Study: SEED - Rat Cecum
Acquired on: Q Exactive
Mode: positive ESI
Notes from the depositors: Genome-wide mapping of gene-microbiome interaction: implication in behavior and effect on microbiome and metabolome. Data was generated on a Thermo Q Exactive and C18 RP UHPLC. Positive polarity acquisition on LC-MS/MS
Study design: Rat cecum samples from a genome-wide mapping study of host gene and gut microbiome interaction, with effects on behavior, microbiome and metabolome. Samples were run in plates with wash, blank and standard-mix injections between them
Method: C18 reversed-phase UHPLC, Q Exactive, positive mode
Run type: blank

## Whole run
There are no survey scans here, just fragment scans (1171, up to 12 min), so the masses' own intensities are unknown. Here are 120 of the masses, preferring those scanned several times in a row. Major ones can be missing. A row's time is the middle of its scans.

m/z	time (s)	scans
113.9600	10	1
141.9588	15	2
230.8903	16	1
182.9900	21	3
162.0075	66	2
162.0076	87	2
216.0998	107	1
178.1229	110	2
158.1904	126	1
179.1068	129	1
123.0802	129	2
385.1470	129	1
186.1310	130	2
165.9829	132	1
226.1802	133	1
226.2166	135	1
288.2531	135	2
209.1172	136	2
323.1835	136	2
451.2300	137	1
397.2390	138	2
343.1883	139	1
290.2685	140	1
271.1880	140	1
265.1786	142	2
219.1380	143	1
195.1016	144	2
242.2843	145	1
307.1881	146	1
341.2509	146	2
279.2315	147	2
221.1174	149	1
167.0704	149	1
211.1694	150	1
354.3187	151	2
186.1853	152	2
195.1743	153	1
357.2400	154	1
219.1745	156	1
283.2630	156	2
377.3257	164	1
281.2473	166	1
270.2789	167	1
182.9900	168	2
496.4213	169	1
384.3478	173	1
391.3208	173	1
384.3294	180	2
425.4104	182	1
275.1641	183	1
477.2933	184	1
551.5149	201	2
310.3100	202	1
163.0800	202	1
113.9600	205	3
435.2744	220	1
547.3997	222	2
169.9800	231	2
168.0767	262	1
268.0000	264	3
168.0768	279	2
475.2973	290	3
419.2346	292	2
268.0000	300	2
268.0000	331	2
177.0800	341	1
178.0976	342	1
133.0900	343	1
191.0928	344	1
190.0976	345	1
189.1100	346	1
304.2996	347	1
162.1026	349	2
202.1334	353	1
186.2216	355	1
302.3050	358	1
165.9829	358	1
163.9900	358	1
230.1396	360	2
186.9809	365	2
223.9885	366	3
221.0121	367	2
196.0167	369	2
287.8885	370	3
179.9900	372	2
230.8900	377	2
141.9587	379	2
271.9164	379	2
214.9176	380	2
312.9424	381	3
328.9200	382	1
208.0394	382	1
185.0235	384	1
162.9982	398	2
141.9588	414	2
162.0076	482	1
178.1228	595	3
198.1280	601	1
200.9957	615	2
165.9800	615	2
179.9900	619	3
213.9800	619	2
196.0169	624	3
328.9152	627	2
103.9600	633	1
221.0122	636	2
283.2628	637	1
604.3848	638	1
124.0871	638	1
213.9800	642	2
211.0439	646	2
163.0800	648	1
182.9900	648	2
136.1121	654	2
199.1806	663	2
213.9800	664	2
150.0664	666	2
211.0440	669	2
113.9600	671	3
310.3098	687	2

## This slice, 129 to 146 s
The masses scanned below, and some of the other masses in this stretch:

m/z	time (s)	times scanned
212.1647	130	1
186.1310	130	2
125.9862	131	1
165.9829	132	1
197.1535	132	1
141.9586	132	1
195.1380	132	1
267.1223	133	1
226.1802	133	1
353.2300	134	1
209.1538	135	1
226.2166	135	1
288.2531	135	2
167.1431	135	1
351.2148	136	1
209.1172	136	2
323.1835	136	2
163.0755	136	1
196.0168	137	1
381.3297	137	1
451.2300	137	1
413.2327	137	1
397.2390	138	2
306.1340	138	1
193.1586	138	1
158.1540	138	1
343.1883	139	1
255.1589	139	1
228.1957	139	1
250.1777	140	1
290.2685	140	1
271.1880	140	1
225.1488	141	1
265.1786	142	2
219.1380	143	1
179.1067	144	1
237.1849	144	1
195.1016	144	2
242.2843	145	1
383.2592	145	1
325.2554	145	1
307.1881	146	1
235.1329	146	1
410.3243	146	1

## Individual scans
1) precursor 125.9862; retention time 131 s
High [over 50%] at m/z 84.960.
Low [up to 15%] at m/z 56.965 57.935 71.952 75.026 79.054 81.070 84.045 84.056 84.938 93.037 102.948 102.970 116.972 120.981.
Likely inorganic or metal-containing ion.

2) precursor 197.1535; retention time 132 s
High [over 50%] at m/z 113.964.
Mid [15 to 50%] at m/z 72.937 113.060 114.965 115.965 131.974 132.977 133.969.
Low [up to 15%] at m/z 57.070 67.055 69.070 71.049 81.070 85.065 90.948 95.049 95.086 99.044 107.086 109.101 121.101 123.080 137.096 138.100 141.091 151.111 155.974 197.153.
Likely inorganic or metal-containing ion.

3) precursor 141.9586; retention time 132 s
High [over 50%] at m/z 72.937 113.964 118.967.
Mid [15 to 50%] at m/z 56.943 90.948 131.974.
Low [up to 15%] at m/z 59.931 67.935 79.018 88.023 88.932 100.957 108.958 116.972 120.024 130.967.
Likely inorganic or metal-containing ion.

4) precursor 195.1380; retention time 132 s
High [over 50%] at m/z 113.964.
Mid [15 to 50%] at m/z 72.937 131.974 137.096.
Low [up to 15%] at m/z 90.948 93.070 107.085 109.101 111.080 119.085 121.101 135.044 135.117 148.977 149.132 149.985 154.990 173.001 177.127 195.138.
C12H19O2+; most likely C12H18O2 as [M+H]+. No structure assigned. Some main peaks are unassigned, so the spectrum may be mixed.

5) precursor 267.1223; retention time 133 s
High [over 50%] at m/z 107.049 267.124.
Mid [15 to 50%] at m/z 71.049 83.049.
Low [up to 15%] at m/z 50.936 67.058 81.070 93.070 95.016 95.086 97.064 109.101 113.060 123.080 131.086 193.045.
Ion formula C14H19O5+; adduct and structure open.
Peak assignments: m/z 71.049 C4H7O+; m/z 81.070 C6H9+; m/z 83.049 C5H7O+; m/z 93.070 C7H9+; m/z 95.086 C7H11+; m/z 97.064 C6H9O+; m/z 107.049 C7H7O+; m/z 109.101 C8H13+; m/z 113.060 C6H9O2+; m/z 123.080 C8H11O+; m/z 131.086 C10H11+; m/z 267.124 C14H19O5+ precursor

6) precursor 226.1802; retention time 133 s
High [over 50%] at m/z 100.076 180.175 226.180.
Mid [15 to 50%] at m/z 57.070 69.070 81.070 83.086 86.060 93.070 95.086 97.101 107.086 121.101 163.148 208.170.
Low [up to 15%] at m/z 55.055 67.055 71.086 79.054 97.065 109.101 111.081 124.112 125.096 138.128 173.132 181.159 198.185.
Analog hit: FA 13:1;O2 | [M+H-H2O]+ | delta -0.9840 | +HN -O. 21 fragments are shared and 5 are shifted. Ion formula C13H24NO2+. The link is tentative.
Peak assignments: m/z 55.055 C4H7+; m/z 57.070 C4H9+; m/z 67.055 C5H7+; m/z 69.070 C5H9+; m/z 71.086 C5H11+; m/z 79.054 C6H7+; m/z 81.070 C6H9+; m/z 83.086 C6H11+; m/z 93.070 C7H9+; m/z 95.086 C7H11+; m/z 97.065 C6H9O+; m/z 97.101 C7H13+; m/z 100.076 C5H10NO+; m/z 107.086 C8H11+; m/z 109.101 C8H13+; m/z 111.081 C7H11O+; m/z 121.101 C9H13+; m/z 124.112 C8H14N+; m/z 125.096 C8H13O+; m/z 138.128 C9H16N+ loss of C4H8O2; m/z 163.148 C12H19+ loss of CH5NO2; m/z 180.175 C12H22N+ loss of CH2O2; m/z 181.159 C12H21O+ loss of CH3NO; m/z 226.180 C13H24NO2+ precursor

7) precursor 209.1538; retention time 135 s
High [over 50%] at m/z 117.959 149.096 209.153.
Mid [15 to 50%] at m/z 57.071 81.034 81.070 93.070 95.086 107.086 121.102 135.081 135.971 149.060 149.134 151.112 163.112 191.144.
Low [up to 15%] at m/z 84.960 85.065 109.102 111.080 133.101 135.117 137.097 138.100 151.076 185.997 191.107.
C13H21O2+; most likely C13H20O2 as [M+H]+. No structure assigned.
Peak assignments: m/z 57.071 C4H9+; m/z 81.034 C5H5O+; m/z 81.070 C6H9+; m/z 85.065 C5H9O+; m/z 93.070 C7H9+; m/z 95.086 C7H11+; m/z 107.086 C8H11+; m/z 109.102 C8H13+; m/z 111.080 C7H11O+ loss of C6H10O; m/z 121.102 C9H13+ loss of C4H8O2; m/z 133.101 C10H13+ loss of C3H8O2; m/z 135.081 C9H11O+ loss of C4H10O; m/z 135.117 C10H15+ loss of C3H6O2; m/z 137.097 C9H13O+ loss of C4H8O; m/z 149.096 C10H13O+ loss of C3H8O; m/z 149.134 C11H17+ loss of C2H4O2; m/z 151.076 C9H11O2+ loss of C4H10; m/z 151.112 C10H15O+ loss of C3H6O; m/z 163.112 C11H15O+ loss of C2H6O; m/z 191.144 C13H19O+ loss of H2O; m/z 209.153 C13H21O2+ precursor

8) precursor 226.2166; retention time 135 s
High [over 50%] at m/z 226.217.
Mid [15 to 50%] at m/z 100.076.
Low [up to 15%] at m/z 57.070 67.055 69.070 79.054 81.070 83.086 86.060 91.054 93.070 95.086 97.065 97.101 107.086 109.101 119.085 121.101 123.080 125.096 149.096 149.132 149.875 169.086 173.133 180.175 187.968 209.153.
Ion formula C14H28NO+; adduct and structure open.
Peak assignments: m/z 57.070 C4H9+; m/z 67.055 C5H7+; m/z 69.070 C5H9+; m/z 79.054 C6H7+; m/z 81.070 C6H9+; m/z 83.086 C6H11+; m/z 86.060 C4H8NO+; m/z 91.054 C7H7+; m/z 93.070 C7H9+; m/z 95.086 C7H11+; m/z 97.065 C6H9O+; m/z 97.101 C7H13+; m/z 100.076 C5H10NO+; m/z 107.086 C8H11+; m/z 109.101 C8H13+; m/z 119.085 C9H11+; m/z 121.101 C9H13+; m/z 123.080 C8H11O+; m/z 125.096 C8H13O+; m/z 149.132 C11H17+; m/z 180.175 C12H22N+ loss of C2H6O; m/z 226.217 C14H28NO+ precursor

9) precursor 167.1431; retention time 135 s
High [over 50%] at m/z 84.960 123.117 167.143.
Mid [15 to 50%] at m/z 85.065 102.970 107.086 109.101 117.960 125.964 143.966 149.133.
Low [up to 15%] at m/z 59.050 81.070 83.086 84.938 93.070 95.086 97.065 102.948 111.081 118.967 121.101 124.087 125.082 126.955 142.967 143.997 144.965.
C11H19O+; most likely C11H18O as [M+H]+. No structure assigned.

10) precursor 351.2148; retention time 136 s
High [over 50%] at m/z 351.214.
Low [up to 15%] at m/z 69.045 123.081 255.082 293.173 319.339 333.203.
No formula scored well. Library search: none.

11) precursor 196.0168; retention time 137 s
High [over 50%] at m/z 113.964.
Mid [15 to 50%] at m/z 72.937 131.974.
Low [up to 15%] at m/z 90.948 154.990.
Likely inorganic or metal-containing ion.

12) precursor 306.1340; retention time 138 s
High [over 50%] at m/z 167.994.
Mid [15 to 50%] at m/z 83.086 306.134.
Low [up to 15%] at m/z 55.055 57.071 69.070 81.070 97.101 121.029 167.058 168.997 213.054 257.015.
Best ion formula, uncertain: C17H24NS2+.
Peak assignments: m/z 55.055 C4H7+; m/z 69.070 C5H9+; m/z 83.086 C6H11+; m/z 97.101 C7H13+; m/z 167.994 C7H6NS2+; m/z 306.134 C17H24NS2+ precursor

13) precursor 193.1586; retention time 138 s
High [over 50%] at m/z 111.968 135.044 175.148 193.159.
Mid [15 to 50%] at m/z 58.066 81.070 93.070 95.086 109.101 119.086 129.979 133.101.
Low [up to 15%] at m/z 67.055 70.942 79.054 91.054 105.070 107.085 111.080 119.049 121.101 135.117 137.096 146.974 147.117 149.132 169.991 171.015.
C13H21O+; most likely C13H20O as [M+H]+. No structure assigned.
Peak assignments: m/z 67.055 C5H7+; m/z 79.054 C6H7+; m/z 81.070 C6H9+; m/z 91.054 C7H7+; m/z 93.070 C7H9+; m/z 95.086 C7H11+ loss of C6H10O; m/z 105.070 C8H9+ loss of C5H12O; m/z 107.085 C8H11+ loss of C5H10O; m/z 109.101 C8H13+ loss of C5H8O; m/z 111.080 C7H11O+ loss of C6H10; m/z 119.086 C9H11+ loss of C4H10O; m/z 121.101 C9H13+ loss of C4H8O; m/z 133.101 C10H13+ loss of C3H8O; m/z 135.117 C10H15+ loss of C3H6O; m/z 137.096 C9H13O+ loss of C4H8; m/z 147.117 C11H15+ loss of C2H6O; m/z 149.132 C11H17+ loss of C2H4O; m/z 175.148 C13H19+ loss of H2O; m/z 193.159 C13H21O+ precursor

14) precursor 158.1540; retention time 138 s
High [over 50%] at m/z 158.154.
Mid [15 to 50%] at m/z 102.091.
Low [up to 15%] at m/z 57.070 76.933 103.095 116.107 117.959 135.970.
C9H20NO+; most likely C9H19NO as [M+H]+. No structure assigned.
Peak assignments: m/z 57.070 C4H9+; m/z 102.091 C5H12NO+ loss of C4H8; m/z 158.154 C9H20NO+ precursor

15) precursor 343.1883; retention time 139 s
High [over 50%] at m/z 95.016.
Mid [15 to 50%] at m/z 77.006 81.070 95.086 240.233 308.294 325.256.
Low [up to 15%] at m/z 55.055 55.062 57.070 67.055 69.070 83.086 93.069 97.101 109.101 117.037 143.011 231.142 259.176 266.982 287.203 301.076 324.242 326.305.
No formula scored well. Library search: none.

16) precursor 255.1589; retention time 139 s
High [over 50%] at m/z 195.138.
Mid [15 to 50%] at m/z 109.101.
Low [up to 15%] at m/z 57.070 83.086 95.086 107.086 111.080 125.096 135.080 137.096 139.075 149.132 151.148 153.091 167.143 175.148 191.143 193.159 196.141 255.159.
Ion formula C14H23O4+; adduct and structure open.
Peak assignments: m/z 57.070 C4H9+; m/z 95.086 C7H11+; m/z 109.101 C8H13+; m/z 125.096 C8H13O+; m/z 137.096 C9H13O+; m/z 139.075 C8H11O2+; m/z 149.132 C11H17+; m/z 151.148 C11H19+; m/z 167.143 C11H19O+ loss of C3H4O3; m/z 191.143 C13H19O+ loss of CH2O2 + H2O; m/z 193.159 C13H21O+ loss of CH2O3; m/z 195.138 C12H19O2+ loss of C2H4O2; m/z 255.159 C14H23O4+ precursor

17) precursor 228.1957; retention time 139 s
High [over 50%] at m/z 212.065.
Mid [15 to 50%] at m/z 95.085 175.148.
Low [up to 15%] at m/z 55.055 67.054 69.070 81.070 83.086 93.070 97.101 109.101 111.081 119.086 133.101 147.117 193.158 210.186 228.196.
Ion formula C13H26NO2+; adduct and structure open. Some main peaks are unassigned, so the spectrum may be mixed.

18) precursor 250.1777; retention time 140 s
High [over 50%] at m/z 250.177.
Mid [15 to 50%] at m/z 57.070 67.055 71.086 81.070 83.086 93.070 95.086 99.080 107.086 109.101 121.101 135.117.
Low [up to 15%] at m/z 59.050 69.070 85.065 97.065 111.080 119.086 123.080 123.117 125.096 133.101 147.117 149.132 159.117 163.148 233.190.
C13H25NNaO2+; most likely C13H25NO2 as [M+Na]+. No structure assigned. Another ion of the same compound would help confirm this.
Peak assignments: m/z 57.070 C4H9+; m/z 59.050 C3H7O+; m/z 67.055 C5H7+; m/z 69.070 C5H9+; m/z 71.086 C5H11+; m/z 81.070 C6H9+; m/z 83.086 C6H11+; m/z 85.065 C5H9O+; m/z 93.070 C7H9+; m/z 95.086 C7H11+; m/z 97.065 C6H9O+; m/z 99.080 C6H11O+; m/z 107.086 C8H11+; m/z 109.101 C8H13+; m/z 111.080 C7H11O+; m/z 119.086 C9H11+; m/z 121.101 C9H13+; m/z 123.080 C8H11O+; m/z 123.117 C9H15+; m/z 125.096 C8H13O+; m/z 133.101 C10H13+; m/z 135.117 C10H15+; m/z 147.117 C11H15+; m/z 149.132 C11H17+; m/z 159.117 C12H15+; m/z 163.148 C12H19+; m/z 250.177 C13H25NNaO2+ precursor

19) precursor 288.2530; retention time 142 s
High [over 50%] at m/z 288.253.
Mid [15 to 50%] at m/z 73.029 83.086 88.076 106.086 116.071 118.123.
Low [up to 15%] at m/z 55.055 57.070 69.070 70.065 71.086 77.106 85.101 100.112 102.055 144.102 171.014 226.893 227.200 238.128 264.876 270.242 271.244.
C16H34NO3+; most likely C16H33NO3 as [M+H]+. No structure assigned.
Peak assignments: m/z 55.055 C4H7+; m/z 57.070 C4H9+; m/z 69.070 C5H9+; m/z 70.065 C4H8N+; m/z 71.086 C5H11+; m/z 73.029 C3H5O2+; m/z 83.086 C6H11+; m/z 85.101 C6H13+; m/z 88.076 C4H10NO+; m/z 100.112 C6H14N+; m/z 102.055 C4H8NO2+; m/z 106.086 C4H12NO2+; m/z 116.071 C5H10NO2+; m/z 118.123 C6H16NO+; m/z 144.102 C7H14NO2+; m/z 227.200 C14H27O2+ loss of C2H7NO; m/z 270.242 C16H32NO2+ loss of H2O; m/z 288.253 C16H34NO3+ precursor

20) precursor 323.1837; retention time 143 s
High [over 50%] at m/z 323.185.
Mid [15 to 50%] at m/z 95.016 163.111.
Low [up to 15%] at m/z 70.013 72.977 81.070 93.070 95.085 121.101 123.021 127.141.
No formula scored well. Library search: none.

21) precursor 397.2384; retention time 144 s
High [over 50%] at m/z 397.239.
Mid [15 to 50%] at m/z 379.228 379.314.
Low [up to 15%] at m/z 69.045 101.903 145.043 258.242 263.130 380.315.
Precursor loses H2O to 379.228. No formula scored well. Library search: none.

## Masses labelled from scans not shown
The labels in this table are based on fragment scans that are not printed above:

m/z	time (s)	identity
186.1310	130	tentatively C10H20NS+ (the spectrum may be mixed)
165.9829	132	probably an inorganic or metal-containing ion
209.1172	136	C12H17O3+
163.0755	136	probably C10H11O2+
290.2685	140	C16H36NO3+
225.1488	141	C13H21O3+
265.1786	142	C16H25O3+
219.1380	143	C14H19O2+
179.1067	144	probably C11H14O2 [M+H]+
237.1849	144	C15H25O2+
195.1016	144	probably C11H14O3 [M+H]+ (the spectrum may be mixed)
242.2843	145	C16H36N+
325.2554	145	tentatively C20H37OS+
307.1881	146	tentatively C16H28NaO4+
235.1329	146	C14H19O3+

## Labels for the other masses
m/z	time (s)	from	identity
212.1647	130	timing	probably [M+NH4]+ of the molecule that gives 195.1380 (C12H18O2)
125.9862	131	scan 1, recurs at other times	probably an inorganic or metal-containing ion (perhaps background, or a peak's tail)
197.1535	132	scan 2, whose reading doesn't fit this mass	no label
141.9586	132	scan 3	probably an inorganic or metal-containing ion
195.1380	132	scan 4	probably C12H18O2 [M+H]+ (the spectrum may be mixed)
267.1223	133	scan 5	C14H19O5+
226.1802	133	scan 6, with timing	probably [M+NH4]+ of the molecule that gives 209.1538 (C13H20O2)
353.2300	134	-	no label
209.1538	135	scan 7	probably C13H20O2 [M+H]+
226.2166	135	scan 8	C14H28NO+
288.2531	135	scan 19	probably C16H33NO3 [M+H]+
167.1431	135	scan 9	probably C11H18O [M+H]+
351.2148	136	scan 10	no label
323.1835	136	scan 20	no label
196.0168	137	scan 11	probably an inorganic or metal-containing ion
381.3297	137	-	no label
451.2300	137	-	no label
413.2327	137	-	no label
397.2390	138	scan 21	no label
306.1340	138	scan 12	tentatively C17H24NS2+
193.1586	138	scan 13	probably C13H20O [M+H]+
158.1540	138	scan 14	probably C9H19NO [M+H]+
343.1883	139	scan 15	no label
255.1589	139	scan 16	C14H23O4+
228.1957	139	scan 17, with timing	probably [M+H]+ of the molecule that gives 250.1777 (C13H25NO2)
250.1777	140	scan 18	probably C13H25NO2 [M+Na]+
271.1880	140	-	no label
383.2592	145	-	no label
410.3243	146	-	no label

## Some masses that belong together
- At 132 s, 2 masses probably come from one molecule, C12H18O2: 195.1380 [M+H]+ and 212.1647 [M+NH4]+.
- At 135 s, 2 masses probably come from one molecule, C13H20O2: 209.1538 [M+H]+ and 226.1802 [M+NH4]+.
- At 140 s, 2 masses probably come from one molecule, C13H25NO2: 250.1777 [M+Na]+ and 228.1957 [M+H]+.